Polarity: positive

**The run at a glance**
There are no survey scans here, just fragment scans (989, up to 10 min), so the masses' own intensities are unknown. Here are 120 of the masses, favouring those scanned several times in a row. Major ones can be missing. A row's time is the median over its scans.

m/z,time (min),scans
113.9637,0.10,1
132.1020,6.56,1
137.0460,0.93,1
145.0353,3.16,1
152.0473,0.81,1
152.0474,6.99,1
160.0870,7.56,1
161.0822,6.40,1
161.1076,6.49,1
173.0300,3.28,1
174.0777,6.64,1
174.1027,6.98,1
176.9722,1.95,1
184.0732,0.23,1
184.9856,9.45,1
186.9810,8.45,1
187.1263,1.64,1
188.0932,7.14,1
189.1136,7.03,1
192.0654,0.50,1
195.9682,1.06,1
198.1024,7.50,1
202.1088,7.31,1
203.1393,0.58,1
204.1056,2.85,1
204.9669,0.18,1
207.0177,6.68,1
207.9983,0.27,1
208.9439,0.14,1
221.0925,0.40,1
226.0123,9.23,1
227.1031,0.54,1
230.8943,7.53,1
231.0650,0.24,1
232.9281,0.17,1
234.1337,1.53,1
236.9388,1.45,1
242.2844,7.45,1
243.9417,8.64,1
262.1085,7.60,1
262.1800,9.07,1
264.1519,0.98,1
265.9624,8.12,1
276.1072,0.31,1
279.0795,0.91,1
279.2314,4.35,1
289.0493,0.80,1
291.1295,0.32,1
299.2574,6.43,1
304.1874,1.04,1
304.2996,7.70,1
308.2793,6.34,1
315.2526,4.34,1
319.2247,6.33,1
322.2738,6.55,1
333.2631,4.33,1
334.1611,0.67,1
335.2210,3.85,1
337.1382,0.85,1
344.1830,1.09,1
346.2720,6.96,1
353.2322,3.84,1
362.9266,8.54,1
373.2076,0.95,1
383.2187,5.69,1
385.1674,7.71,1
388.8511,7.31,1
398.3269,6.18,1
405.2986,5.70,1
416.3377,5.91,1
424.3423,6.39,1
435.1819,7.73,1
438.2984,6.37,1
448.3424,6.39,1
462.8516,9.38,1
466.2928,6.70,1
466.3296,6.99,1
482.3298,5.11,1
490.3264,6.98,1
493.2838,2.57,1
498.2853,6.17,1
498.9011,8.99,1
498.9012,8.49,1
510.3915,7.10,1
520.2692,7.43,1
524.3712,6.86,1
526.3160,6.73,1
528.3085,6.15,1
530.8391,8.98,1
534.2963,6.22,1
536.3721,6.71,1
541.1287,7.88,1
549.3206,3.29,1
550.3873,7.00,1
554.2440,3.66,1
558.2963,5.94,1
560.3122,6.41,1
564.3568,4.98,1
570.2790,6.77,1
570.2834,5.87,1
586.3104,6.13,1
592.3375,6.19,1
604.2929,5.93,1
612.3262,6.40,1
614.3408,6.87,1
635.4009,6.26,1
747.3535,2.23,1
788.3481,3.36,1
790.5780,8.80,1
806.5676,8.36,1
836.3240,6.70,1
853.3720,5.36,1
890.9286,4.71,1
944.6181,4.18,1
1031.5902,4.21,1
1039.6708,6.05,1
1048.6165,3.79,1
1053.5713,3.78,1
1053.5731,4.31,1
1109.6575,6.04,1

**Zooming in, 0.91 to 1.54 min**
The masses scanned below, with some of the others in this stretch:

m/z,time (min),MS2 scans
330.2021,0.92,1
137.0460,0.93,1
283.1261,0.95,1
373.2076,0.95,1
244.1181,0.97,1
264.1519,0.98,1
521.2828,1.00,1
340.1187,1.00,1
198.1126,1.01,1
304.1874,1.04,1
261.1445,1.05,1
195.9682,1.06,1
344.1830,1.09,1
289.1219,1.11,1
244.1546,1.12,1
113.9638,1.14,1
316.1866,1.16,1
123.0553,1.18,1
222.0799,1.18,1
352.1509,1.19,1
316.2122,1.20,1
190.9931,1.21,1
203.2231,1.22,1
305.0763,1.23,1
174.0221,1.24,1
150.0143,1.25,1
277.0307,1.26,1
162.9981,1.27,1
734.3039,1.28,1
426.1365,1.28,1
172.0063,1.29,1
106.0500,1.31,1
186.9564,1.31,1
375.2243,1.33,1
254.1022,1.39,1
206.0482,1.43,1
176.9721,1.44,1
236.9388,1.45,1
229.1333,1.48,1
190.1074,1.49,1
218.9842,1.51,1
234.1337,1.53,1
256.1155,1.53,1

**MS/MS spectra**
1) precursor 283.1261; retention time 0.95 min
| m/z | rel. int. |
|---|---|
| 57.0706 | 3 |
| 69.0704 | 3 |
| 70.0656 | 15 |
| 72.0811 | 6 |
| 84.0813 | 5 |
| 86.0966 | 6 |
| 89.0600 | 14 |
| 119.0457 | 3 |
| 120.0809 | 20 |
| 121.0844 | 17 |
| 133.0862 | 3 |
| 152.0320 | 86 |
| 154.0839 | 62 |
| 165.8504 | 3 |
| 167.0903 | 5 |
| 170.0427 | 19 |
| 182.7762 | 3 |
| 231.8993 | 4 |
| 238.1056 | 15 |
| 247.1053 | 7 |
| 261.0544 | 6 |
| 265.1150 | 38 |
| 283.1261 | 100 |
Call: Ion C11H20N2NaO5+, likely [M+Na]+ of C11H20N2O5; structure open.
Fragment ions:
70.0656: C4H8N+
72.0811: C4H10N+
84.0813: C5H10N+
86.0966: C5H12N+
89.0600: C4H9O2+
120.0809: C8H10N+
152.0320: C5H7NNaO3+
154.0839: C6H13NNaO2+
170.0427: C5H9NNaO4+
238.1056: C10H17NNaO4+ (loss of CH3NO)
265.1150: C11H18N2NaO4+ (loss of H2O)
283.1261: C11H20N2NaO5+ (precursor)
Possible structures for C11H20N2O5 [M+Na]+ (probability):
gamma-Glutamylleucine, CC(C)CC(NC(=O)CCC(N)C(=O)O)C(=O)O, p=0.14
gamma-Glu-Ile, CCC(C)C(NC(=O)CCC(N)C(=O)O)C(=O)O, p=0.06
none of these, p=0.80

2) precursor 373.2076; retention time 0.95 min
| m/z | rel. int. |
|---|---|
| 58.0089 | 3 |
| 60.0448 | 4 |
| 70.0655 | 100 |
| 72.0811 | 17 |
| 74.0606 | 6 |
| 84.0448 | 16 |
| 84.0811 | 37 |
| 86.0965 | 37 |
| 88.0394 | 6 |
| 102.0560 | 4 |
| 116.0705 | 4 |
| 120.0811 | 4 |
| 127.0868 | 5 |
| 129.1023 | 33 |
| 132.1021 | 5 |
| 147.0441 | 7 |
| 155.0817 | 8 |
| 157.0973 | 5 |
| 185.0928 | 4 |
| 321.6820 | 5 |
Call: Ion C16H29N4O6+, likely [M+H]+ of C16H28N4O6; structure open.
Fragment ions:
60.0448: C2H6NO+
70.0655: C4H8N+
72.0811: C4H10N+
74.0606: C3H8NO+
84.0448: C4H6NO+
84.0811: C5H10N+
86.0965: C5H12N+
88.0394: C3H6NO2+
102.0560: C4H8NO2+
116.0705: C5H10NO2+
120.0811: C8H10N+
127.0868: C6H11N2O+
129.1023: C6H13N2O+
132.1021: C6H14NO2+
147.0441: C9H7O2+
155.0817: C7H11N2O2+
157.0973: C7H13N2O2+

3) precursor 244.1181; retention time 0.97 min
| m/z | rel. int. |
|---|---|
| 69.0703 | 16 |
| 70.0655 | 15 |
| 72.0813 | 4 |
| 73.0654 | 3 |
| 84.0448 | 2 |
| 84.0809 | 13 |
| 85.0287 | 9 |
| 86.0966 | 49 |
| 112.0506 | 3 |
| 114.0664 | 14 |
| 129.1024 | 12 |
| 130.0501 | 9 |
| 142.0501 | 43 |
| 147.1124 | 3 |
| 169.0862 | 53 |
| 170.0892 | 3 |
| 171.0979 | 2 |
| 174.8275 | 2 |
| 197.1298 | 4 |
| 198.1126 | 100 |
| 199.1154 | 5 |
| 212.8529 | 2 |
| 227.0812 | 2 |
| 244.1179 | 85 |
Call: Ion formula C11H18NO5+; adduct and structure open. Class: Carboxylic acids and derivatives.
Fragment ions:
69.0703: C5H9+
70.0655: C4H8N+
72.0813: C4H10N+
84.0809: C5H10N+
85.0287: C4H5O2+
86.0966: C5H12N+
130.0501: C5H8NO3+
142.0501: C6H8NO3+
169.0862: C9H13O3+ (loss of C2H5NO2)
198.1126: C10H16NO3+ (loss of CH2O2)
244.1179: C11H18NO5+ (precursor)

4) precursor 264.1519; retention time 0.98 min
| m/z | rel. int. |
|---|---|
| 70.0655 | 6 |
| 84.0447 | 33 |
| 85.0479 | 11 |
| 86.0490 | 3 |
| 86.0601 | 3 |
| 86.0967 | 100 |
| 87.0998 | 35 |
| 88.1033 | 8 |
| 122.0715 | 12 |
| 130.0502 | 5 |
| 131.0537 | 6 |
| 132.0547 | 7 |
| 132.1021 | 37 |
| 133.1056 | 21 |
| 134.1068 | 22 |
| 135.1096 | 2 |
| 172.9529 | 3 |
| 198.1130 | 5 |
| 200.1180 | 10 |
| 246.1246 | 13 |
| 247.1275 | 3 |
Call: Low-mass fragments fit 122.0715 C6H8N3+, 86.0967 C5H12N+, 70.0655 C4H8N+.

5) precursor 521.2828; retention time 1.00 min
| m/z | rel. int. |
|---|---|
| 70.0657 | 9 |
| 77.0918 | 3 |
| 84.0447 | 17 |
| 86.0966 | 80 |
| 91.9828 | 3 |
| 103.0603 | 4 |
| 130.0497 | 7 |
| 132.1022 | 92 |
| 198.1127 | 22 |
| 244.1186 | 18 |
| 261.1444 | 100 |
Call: Appears at about the same time as scan 1, and together they fit one molecule, C11H20N2O5, as [M+Na]+ there and [2M+H]+ here. That would make the ion C22H41N4O10+.
Fragment ions:
70.0657: C4H8N+
84.0447: C4H6NO+
86.0966: C5H12N+
130.0497: C5H8NO3+
132.1022: C6H14NO2+
198.1127: C10H16NO3+
244.1186: C11H18NO5+
261.1444: C11H21N2O5+

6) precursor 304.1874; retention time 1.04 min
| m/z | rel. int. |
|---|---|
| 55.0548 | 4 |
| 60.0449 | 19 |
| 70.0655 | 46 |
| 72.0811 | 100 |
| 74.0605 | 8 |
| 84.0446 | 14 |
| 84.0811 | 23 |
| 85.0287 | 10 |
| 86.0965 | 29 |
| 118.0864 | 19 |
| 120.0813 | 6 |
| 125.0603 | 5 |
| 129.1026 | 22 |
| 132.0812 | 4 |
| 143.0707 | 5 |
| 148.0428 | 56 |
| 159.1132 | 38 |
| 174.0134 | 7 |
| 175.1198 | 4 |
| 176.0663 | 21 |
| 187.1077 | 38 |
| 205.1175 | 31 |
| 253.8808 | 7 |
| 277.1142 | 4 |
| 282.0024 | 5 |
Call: Ion C13H26N3O5+, likely [M+H]+ of C13H25N3O5; structure open.
Fragment ions:
55.0548: C4H7+
60.0449: C2H6NO+
70.0655: C4H8N+
72.0811: C4H10N+
74.0605: C3H8NO+
84.0446: C4H6NO+
84.0811: C5H10N+
85.0287: C4H5O2+
86.0965: C5H12N+
118.0864: C5H12NO2+
120.0813: C8H10N+
125.0603: C7H9O2+
129.1026: C6H13N2O+
143.0707: C7H11O3+
159.1132: C7H15N2O2+
176.0663: C5H10N3O4+
187.1077: C8H15N2O3+
205.1175: C8H17N2O4+ (loss of C5H9NO)
Possible structures for C13H25N3O5 [M+H]+ (probability):
Val-Ser-Val, CC(C)C(N)C(=O)NC(CO)C(=O)NC(C(=O)O)C(C)C, p=0.23
none of these, p=0.77

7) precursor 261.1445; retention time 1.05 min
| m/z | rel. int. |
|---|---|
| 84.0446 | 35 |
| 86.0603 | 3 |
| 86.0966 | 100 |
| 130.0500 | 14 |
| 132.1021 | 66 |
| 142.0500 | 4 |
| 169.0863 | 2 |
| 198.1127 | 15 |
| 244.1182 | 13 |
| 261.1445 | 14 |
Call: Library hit: gamma-Glutamylleucine; C11H20N2O5; [M+H]+; CC(C)CC(N=C(O)CCC(N)C(=O)O)C(=O)O. Stereochemistry is not determined.
Fragment ions:
84.0446: C4H6NO+
86.0603: C4H8NO+
86.0966: C5H12N+
130.0500: C5H8NO3+
132.1021: C6H14NO2+
142.0500: C6H8NO3+
169.0863: C9H13O3+ (loss of C2H8N2O2)
198.1127: C10H16NO3+ (loss of CH5NO2)
244.1182: C11H18NO5+ (loss of NH3)
261.1445: C11H21N2O5+ (precursor)

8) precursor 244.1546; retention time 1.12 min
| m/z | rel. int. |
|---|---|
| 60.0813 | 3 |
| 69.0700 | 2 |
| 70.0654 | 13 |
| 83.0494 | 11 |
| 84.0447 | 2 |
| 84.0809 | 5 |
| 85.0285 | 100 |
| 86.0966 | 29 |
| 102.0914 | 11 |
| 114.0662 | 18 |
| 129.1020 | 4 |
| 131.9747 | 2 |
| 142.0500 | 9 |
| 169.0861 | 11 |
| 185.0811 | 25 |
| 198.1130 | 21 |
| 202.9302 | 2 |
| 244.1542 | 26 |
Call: Lipid: CAR 5:1 (C12H21NO4, [M+H]+).
Fragment ions:
70.0654: C4H8N+
83.0494: C5H7O+
84.0809: C5H10N+
85.0285: C4H5O2+
86.0966: C5H12N+
102.0914: C5H12NO+
142.0500: C6H8NO3+
169.0861: C9H13O3+ (loss of C3H9NO)
185.0811: C9H13O4+ (loss of C3H9N)
198.1130: C10H16NO3+ (loss of C2H6O)
244.1542: C12H22NO4+ (precursor)

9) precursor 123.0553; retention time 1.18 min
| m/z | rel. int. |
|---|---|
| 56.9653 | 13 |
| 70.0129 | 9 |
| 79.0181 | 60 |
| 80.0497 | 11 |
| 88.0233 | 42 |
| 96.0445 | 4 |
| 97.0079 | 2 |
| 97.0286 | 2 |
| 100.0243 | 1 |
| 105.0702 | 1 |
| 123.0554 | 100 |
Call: Ion C6H7N2O+, likely [M+H]+ of C6H6N2O; structure open.
Fragment ions:
79.0181: C5H3O+ (loss of CH4N2)
80.0497: C5H6N+ (loss of HNCO)
96.0445: C5H6NO+ (loss of HCN)
123.0554: C6H7N2O+ (precursor)
Possible structures for C6H6N2O [M+H]+ (probability):
Nicotinamide, NC(=O)c1cccnc1, p=0.42
none of these, p=0.58

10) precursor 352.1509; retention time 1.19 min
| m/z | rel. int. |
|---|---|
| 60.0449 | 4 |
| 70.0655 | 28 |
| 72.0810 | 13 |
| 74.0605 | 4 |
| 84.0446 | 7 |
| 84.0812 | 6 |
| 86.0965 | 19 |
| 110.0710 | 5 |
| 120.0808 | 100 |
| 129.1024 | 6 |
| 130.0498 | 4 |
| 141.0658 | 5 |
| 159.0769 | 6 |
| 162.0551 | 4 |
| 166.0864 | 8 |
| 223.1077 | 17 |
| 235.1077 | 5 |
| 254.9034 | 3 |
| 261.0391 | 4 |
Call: Ion C16H22N3O6+, likely [M+H]+ of C16H21N3O6; structure open.
Fragment ions:
60.0449: C2H6NO+
70.0655: C4H8N+
72.0810: C4H10N+
74.0605: C3H8NO+
84.0446: C4H6NO+
84.0812: C5H10N+
86.0965: C5H12N+
110.0710: C5H8N3+
120.0808: C8H10N+
129.1024: C6H13N2O+
130.0498: C5H8NO3+
141.0658: C6H9N2O2+
159.0769: C6H11N2O3+
166.0864: C9H12NO2+
223.1077: C11H15N2O3+
235.1077: C12H15N2O3+
Possible structures for C16H21N3O6 [M+H]+ (probability):
NC(CCC(=O)NC(Cc1ccccc1)C(=O)NCC(=O)O)C(=O)O (in silico), p=0.20
Glu-Phe-Gly, NC(CCC(=O)O)C(=O)NC(Cc1ccccc1)C(=O)NCC(=O)O, p=0.04
Gly-Phe-Glu, NCC(=O)NC(Cc1ccccc1)C(=O)NC(CCC(=O)O)C(=O)O, p=0.03
none of these, p=0.73

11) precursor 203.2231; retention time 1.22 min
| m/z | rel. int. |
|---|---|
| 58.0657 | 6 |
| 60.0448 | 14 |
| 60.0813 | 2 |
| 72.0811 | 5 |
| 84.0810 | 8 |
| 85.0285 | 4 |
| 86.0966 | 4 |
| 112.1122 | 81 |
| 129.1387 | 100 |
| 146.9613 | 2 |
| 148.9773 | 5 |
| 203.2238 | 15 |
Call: Putatively Spermine (C10H26N4, [M+H]+): NCCCNCCCCNCCCN.
Fragment ions:
58.0657: C3H8N+
72.0811: C4H10N+
84.0810: C5H10N+
129.1387: C7H17N2+ (loss of C3H10N2)
203.2238: C10H27N4+ (precursor)

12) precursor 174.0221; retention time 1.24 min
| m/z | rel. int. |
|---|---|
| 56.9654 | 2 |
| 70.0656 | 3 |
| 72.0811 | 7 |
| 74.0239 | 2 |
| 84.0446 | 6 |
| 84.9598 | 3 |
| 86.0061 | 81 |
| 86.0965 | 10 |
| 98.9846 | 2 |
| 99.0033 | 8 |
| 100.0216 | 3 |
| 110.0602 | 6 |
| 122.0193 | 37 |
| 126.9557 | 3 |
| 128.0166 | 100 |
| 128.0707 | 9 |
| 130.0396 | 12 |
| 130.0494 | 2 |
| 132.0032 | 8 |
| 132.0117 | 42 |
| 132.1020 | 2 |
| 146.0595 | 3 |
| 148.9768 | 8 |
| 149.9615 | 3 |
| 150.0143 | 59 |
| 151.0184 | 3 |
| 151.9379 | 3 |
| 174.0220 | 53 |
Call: Ion formula C6H8NO3S+; adduct and structure open.
Fragment ions:
84.0446: C4H6NO+ (loss of C2H2O2S)
86.0061: C3H4NS+ (loss of C3H4O3)
110.0602: C6H8NO+ (loss of O2S)
128.0166: C5H6NOS+ (loss of CH2O2)
132.0117: C4H6NO2S+ (loss of C2H2O)
174.0220: C6H8NO3S+ (precursor)
Possible structures for C6H7NO3S [M+H]+ (probability):
7-oxo-4-thia-1-azabicyclo[3.2.0]heptane-2-carboxylic acid, O=C(O)C1CSC2CC(=O)N21, p=0.17
CC(=O)C1=NC(C(=O)O)CS1 (in silico), p=0.16
7-oxo-4-thia-1-azabicyclo[3.2.0]heptane-3-carboxylic acid, O=C(O)C1CN2C(=O)CC2S1, p=0.04
none of these, p=0.63

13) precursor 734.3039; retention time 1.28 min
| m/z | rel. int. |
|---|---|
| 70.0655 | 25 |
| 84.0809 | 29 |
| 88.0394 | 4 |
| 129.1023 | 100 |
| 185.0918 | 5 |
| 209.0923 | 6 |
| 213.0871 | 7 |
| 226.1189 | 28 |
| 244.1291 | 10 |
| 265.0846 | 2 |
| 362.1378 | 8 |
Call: Ion formula C29H48N7O13S+; adduct and structure open. Class: Polypeptides.
Fragment ions:
70.0655: C4H8N+
84.0809: C5H10N+
88.0394: C3H6NO2+
129.1023: C6H13N2O+
185.0918: C8H13N2O3+
209.0923: C10H13N2O3+
213.0871: C9H13N2O4+
226.1189: C10H16N3O3+
244.1291: C10H18N3O4+

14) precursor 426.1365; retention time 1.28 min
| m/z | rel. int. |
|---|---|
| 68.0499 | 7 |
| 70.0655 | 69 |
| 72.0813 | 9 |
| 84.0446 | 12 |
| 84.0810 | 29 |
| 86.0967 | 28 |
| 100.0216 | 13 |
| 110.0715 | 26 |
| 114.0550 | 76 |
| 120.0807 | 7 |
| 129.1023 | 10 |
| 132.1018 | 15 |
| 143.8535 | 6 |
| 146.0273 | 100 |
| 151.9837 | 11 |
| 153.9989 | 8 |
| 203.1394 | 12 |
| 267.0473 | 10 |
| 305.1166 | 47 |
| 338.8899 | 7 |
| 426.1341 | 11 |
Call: Ion C15H28N3O7S2+, likely [M+H]+ of C15H27N3O7S2; structure open.
Fragment ions:
68.0499: C4H6N+
70.0655: C4H8N+
72.0813: C4H10N+
84.0446: C4H6NO+
84.0810: C5H10N+
86.0967: C5H12N+
100.0216: C4H6NS+
110.0715: C5H8N3+
114.0550: C5H8NO2+
120.0807: C8H10N+
129.1023: C6H13N2O+
132.1018: C6H14NO2+
146.0273: C5H8NO2S+
203.1394: C9H19N2O3+
267.0473: C8H15N2O4S2+
305.1166: C12H21N2O5S+
426.1341: C15H28N3O7S2+ (precursor)
Possible structures for C15H27N3O7S2 [M+H]+ (probability):
CC(C)CC(NC(=O)C(C)NC(CSSCC(N)C(=O)O)C(=O)O)C(=O)O (in silico), p=0.11
CCC(C)C(NC(=O)C(C)NC(CSSCC(N)C(=O)O)C(=O)O)C(=O)O (in silico), p=0.03
none of these, p=0.86

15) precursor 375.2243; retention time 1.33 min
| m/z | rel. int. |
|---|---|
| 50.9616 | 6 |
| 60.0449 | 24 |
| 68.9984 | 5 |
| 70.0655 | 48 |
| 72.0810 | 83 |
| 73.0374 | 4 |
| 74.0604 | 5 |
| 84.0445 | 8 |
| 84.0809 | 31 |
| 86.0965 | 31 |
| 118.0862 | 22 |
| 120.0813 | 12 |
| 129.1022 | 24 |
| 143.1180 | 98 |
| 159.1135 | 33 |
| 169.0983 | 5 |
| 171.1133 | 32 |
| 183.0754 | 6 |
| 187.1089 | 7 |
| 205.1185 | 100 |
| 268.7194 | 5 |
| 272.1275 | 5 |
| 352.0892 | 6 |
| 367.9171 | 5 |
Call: Ion C16H31N4O6+, likely [M+H]+ of C16H30N4O6; structure open. Class: Polypeptides.
Fragment ions:
60.0449: C2H6NO+
70.0655: C4H8N+
72.0810: C4H10N+
74.0604: C3H8NO+
84.0445: C4H6NO+
84.0809: C5H10N+
86.0965: C5H12N+
118.0862: C5H12NO2+
120.0813: C8H10N+
129.1022: C6H13N2O+
143.1180: C7H15N2O+
159.1135: C7H15N2O2+
169.0983: C8H13N2O2+
171.1133: C8H15N2O2+
187.1089: C8H15N2O3+
205.1185: C8H17N2O4+

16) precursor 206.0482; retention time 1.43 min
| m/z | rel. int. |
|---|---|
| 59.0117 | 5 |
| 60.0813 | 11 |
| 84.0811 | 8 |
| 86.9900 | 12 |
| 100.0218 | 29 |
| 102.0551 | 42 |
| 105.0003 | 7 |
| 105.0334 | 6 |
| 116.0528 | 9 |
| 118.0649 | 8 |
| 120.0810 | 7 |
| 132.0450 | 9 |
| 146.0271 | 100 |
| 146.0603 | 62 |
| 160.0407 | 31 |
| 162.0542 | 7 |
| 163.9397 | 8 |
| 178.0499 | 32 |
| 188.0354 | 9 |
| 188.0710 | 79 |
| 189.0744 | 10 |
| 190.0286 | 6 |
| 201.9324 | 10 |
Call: Ion C7H12NO4S+, likely [M+H]+ of C7H11NO4S; structure open.

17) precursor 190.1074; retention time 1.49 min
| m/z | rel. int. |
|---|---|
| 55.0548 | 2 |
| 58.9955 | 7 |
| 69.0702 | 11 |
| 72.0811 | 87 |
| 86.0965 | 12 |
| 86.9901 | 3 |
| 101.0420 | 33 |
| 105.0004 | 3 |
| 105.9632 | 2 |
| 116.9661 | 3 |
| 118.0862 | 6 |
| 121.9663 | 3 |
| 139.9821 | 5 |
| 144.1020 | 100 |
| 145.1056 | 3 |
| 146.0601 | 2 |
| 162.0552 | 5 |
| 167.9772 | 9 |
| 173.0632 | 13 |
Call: Ion formula C8H16NO4+; adduct and structure open.
Fragment ions:
69.0702: C5H9+
72.0811: C4H10N+
86.0965: C5H12N+
118.0862: C5H12NO2+ (loss of C3H4O2)
144.1020: C7H14NO2+ (loss of CH2O2)

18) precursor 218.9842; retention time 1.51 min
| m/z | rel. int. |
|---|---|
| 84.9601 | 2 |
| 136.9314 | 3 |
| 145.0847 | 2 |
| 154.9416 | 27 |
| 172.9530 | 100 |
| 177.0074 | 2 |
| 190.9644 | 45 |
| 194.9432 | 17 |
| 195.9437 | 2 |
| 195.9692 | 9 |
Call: Reads as inorganic or metal-containing ion.

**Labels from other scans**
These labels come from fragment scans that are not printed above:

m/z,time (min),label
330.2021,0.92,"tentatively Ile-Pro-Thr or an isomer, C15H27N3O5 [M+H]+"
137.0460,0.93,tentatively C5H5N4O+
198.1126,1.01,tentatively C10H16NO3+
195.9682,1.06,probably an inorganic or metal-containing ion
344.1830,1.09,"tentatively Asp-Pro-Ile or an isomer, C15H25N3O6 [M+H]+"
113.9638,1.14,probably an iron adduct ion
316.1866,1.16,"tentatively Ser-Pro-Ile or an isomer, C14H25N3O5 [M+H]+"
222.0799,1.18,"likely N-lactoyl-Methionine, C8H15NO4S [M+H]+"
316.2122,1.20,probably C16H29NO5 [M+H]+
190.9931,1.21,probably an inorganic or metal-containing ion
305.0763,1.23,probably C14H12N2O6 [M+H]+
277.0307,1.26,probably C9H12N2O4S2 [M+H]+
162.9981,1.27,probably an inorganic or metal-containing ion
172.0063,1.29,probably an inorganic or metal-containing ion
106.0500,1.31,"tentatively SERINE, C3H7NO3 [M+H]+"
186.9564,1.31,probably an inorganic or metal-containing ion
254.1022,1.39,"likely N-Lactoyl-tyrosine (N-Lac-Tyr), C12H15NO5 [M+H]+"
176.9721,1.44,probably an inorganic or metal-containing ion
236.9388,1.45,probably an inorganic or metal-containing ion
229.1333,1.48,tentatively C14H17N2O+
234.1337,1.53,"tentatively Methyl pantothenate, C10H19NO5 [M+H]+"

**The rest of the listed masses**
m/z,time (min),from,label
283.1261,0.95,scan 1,probably C11H20N2O5 [M+Na]+
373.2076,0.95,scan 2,probably C16H28N4O6 [M+H]+
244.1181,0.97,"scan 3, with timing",probably [M+H-NH3]+ of the molecule that gives 261.1445 (putatively gamma-Glutamylleucine or an isomer)
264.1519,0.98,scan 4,unlabelled
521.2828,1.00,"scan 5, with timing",probably [2M+H]+ of the molecule that gives 261.1445 (putatively gamma-Glutamylleucine or an isomer)
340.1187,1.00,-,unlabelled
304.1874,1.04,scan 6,probably C13H25N3O5 [M+H]+
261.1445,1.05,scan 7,"putatively gamma-Glutamylleucine or an isomer, C11H20N2O5 [M+H]+"
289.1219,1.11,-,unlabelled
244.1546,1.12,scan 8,"CAR 5:1, C12H21NO4 [M+H]+"
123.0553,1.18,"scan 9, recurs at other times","probably C6H6N2O [M+H]+ (perhaps background, or a peak's tail)"
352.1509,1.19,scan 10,probably C16H21N3O6 [M+H]+
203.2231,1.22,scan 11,"putatively Spermine, C10H26N4 [M+H]+"
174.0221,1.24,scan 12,C6H8NO3S+
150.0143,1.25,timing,probably [M+2Na-H]+ of the molecule that gives 106.0500 (tentatively SERINE)
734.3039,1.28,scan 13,C29H48N7O13S+
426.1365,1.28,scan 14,probably C15H27N3O7S2 [M+H]+
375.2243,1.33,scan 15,probably C16H30N4O6 [M+H]+
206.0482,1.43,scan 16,probably C7H11NO4S [M+H]+
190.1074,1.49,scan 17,C8H16NO4+
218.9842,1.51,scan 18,probably an inorganic or metal-containing ion
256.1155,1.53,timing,probably [M+Na]+ of the molecule that gives 234.1337 (tentatively Methyl pantothenate)

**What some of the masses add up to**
- At 1.05 min, 3 masses probably come from one molecule, putatively gamma-Glutamylleucine or an isomer (C11H20N2O5): 261.1445 [M+H]+, 521.2828 [2M+H]+ and 244.1181 [M+H-NH3]+.
- At 1.31 min, 2 masses probably come from one molecule, tentatively SERINE (C3H7NO3): 106.0500 [M+H]+ and 150.0143 [M+2Na-H]+.
- At 1.53 min, 2 masses probably come from one molecule, tentatively Methyl pantothenate (C10H19NO5): 234.1337 [M+H]+ and 256.1155 [M+Na]+.